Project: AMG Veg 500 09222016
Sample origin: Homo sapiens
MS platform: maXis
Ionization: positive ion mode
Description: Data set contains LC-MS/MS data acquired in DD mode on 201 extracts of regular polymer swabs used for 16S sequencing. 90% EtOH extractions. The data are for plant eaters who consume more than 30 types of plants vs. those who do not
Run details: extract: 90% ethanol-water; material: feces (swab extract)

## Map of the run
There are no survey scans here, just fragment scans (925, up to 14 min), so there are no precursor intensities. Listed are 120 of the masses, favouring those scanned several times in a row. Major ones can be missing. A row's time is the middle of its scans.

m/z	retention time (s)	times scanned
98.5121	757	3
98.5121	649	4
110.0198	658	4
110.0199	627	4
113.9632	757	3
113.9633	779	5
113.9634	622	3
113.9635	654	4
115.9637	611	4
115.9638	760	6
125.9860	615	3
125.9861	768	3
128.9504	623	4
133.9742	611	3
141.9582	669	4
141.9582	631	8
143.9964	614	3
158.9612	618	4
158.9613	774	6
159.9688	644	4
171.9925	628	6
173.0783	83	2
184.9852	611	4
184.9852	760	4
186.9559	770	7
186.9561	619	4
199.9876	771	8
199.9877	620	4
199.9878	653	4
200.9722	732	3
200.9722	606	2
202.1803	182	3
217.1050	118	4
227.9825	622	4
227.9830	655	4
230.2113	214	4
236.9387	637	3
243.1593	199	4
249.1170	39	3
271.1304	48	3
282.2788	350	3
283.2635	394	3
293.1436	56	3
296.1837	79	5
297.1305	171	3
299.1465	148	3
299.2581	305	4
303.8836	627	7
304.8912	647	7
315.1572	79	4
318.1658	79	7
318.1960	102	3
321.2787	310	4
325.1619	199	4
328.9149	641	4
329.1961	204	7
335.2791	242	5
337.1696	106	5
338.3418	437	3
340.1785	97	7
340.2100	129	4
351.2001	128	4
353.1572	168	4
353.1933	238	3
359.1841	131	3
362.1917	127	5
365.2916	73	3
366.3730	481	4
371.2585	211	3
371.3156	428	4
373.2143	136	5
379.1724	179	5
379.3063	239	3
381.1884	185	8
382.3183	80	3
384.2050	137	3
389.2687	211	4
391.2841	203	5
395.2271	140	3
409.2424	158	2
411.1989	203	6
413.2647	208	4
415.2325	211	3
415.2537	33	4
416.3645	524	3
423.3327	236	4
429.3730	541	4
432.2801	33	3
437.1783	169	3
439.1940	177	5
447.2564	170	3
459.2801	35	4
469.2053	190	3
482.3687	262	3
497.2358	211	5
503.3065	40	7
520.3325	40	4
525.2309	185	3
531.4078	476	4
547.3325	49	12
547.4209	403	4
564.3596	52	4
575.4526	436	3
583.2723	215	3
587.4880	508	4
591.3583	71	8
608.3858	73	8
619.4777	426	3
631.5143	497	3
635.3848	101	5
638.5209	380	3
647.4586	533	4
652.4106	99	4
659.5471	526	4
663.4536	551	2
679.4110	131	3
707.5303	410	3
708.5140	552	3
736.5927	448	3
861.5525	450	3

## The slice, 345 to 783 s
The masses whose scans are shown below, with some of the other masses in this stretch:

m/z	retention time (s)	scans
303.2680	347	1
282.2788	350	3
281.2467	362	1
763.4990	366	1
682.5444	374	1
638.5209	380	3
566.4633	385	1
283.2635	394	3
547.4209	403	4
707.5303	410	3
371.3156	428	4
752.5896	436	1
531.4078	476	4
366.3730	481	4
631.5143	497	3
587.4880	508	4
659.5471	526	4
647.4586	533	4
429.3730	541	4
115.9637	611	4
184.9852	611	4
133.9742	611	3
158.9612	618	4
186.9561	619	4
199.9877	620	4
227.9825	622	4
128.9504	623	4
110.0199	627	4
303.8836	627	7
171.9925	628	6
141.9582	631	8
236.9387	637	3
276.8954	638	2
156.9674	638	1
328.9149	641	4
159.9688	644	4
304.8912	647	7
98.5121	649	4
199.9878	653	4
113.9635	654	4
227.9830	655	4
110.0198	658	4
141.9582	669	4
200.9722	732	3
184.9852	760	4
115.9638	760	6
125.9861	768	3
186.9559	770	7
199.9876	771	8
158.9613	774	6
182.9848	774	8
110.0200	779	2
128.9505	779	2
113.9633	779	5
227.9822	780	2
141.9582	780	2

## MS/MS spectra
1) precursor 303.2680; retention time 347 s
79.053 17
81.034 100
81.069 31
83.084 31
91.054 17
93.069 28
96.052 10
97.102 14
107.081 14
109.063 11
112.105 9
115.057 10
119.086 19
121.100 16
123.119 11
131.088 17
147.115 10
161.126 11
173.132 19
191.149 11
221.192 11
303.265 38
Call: The ion is C21H35O+.

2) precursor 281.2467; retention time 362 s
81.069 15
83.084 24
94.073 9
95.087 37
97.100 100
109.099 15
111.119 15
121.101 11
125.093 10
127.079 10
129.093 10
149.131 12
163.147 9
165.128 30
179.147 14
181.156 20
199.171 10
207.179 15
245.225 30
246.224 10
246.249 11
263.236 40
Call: The ion is C18H33O2+.

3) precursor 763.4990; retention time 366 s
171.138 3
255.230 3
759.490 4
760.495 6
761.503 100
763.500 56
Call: [M+Na]+ of C38H74O13; a weak lead is CCCCCCCCCCCCCCCCCC(=O)OCCOCCOCCOCCOCCOCCOCCOCCOCCOCC(=O)O or something close to it. The selected precursor is its M+2 isotope peak.

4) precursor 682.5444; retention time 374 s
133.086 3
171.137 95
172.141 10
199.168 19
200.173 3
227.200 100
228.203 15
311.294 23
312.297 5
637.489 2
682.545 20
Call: Best ion formula, uncertain: C36H76NO10+. A better scan would help confirm this.
Structure candidates for C36H72O10 [M+NH4]+, most likely first:
  CCCCCCCCCCCCCCCCCC(=O)OCCOCCOCCOCCOCCOCCOCCOCCOCC (0.29)
  none of these (0.71)

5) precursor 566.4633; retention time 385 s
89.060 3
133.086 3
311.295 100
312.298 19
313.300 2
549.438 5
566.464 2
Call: [M+NH4]+ of C30H60O8; probably CCCCCCCCCCCCCCCCCC(=O)OCCOCCOCCOCCOCCOCCO or a near isomer.

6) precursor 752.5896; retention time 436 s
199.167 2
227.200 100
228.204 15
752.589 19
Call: [M+NH4]+ of C40H78O11; probably CCCCCCCCCCCC(=O)OCCOCCOCCOCCOCCOCCOCCOCCOC(=O)CCCCCCCCCCC or a near isomer. Class: Glycerolipids.

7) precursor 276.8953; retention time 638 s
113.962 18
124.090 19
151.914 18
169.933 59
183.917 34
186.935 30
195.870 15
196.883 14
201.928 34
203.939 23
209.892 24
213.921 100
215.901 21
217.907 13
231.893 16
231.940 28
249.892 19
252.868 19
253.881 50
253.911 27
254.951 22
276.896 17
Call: Reads as inorganic or metal-containing ion.

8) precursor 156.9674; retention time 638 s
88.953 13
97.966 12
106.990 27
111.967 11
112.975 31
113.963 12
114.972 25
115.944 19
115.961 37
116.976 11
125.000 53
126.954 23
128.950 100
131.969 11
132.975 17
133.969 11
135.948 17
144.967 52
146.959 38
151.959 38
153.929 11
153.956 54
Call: Reads as inorganic or metal-containing ion.

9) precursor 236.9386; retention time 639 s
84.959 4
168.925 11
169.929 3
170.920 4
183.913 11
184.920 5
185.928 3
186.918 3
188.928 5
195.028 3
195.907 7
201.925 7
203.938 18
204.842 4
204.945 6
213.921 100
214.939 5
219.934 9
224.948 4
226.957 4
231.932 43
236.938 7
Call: Reads as inorganic or metal-containing ion.

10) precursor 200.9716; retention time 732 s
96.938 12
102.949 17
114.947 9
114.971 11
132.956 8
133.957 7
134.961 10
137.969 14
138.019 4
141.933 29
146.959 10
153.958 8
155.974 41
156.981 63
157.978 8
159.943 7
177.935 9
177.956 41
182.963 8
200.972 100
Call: Reads as inorganic or metal-containing ion. A better scan would help confirm this.

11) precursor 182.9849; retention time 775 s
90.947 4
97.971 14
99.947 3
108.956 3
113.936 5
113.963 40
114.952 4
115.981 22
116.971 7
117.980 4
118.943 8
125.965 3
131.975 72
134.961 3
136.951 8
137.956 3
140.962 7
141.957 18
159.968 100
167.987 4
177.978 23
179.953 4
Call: Reads as inorganic or metal-containing ion.

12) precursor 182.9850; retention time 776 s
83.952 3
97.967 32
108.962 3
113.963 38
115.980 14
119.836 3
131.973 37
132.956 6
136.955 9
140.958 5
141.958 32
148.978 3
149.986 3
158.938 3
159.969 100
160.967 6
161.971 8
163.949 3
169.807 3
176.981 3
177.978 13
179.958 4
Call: Reads as inorganic or metal-containing ion.

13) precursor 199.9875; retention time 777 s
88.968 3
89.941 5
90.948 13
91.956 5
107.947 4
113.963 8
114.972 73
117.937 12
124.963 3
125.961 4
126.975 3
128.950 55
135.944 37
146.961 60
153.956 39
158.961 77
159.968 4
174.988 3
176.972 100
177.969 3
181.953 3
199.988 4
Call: Reads as inorganic or metal-containing ion.

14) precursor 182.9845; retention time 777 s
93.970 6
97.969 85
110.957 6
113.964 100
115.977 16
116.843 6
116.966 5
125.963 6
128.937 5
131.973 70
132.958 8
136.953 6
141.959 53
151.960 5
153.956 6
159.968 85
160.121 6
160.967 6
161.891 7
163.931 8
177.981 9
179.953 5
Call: Reads as inorganic or metal-containing ion.

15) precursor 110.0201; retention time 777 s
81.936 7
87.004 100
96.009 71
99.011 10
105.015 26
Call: Reads as inorganic or metal-containing ion. A better scan would help confirm this.

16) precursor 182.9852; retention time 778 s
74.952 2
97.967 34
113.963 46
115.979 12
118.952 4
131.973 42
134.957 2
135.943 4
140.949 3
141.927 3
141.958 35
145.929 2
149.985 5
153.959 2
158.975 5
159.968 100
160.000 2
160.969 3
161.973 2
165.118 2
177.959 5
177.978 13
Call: Reads as inorganic or metal-containing ion.

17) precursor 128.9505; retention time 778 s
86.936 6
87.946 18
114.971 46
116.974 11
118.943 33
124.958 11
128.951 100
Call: Reads as inorganic or metal-containing ion.

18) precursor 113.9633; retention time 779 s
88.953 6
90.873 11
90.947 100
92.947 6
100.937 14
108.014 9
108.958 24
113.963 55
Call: Reads as inorganic or metal-containing ion.

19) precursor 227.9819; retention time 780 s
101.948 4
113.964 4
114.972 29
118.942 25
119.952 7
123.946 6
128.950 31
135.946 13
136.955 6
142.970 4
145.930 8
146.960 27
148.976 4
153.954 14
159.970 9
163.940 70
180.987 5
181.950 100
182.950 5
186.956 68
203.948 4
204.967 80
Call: Reads as inorganic or metal-containing ion.

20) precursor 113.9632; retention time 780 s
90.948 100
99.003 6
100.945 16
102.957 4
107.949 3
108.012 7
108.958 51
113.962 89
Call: Reads as inorganic or metal-containing ion.

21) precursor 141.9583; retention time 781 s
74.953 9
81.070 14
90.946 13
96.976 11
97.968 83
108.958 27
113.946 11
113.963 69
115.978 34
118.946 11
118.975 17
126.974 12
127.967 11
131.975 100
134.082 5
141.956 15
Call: Reads as inorganic or metal-containing ion.

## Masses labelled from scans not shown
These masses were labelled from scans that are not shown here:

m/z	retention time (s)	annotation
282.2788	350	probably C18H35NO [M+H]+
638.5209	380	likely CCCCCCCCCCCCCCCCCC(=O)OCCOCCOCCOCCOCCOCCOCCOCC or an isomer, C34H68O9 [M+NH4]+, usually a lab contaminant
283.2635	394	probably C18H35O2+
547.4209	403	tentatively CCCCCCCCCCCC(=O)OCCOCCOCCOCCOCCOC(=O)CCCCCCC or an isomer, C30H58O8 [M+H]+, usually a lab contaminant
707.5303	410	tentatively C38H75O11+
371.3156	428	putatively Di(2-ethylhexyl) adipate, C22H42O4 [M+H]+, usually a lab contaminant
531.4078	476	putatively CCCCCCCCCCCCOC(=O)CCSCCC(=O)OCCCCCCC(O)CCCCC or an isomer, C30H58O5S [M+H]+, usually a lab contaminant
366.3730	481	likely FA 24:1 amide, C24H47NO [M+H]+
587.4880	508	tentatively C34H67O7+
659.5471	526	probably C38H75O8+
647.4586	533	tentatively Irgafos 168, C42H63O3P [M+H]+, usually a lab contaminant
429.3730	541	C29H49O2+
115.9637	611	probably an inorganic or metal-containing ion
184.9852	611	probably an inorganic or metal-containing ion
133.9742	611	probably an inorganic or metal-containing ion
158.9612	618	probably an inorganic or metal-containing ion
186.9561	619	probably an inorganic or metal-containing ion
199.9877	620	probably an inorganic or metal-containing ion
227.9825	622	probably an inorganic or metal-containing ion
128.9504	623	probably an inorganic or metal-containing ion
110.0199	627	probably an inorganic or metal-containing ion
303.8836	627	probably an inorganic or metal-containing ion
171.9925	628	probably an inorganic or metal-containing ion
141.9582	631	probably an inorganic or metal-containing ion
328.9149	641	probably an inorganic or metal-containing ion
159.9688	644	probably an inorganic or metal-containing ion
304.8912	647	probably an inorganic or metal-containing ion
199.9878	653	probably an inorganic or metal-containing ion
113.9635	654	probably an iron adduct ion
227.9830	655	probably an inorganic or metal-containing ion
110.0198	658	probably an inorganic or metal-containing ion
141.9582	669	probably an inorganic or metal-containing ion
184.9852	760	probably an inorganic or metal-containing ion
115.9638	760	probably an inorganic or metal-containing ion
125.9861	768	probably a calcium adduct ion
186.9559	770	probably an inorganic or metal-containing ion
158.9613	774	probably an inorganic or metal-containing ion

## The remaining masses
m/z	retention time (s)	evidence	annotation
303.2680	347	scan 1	C21H35O+
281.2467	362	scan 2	C18H33O2+
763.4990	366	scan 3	perhaps an isotope peak of C38H74NaO13+
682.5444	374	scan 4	tentatively C36H76NO10+
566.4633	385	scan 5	likely CCCCCCCCCCCCCCCCCC(=O)OCCOCCOCCOCCOCCOCCO or an isomer, C30H60O8 [M+NH4]+, usually a lab contaminant
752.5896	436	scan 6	likely CCCCCCCCCCCC(=O)OCCOCCOCCOCCOCCOCCOCCOCCOC(=O)CCCCCCCCCCC or an isomer, C40H78O11 [M+NH4]+, usually a lab contaminant
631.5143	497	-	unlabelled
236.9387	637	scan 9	probably an inorganic or metal-containing ion
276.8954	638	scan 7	probably an inorganic or metal-containing ion
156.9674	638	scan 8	probably an inorganic or metal-containing ion
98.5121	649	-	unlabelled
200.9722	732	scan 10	probably an inorganic or metal-containing ion
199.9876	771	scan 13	probably an inorganic or metal-containing ion
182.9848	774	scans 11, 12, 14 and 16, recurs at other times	probably an inorganic or metal-containing ion (perhaps background, or a peak's tail)
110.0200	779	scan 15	probably an inorganic or metal-containing ion
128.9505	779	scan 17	probably an inorganic or metal-containing ion
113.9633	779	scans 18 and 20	probably an inorganic or metal-containing ion
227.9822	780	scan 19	probably an inorganic or metal-containing ion
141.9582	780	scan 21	probably an inorganic or metal-containing ion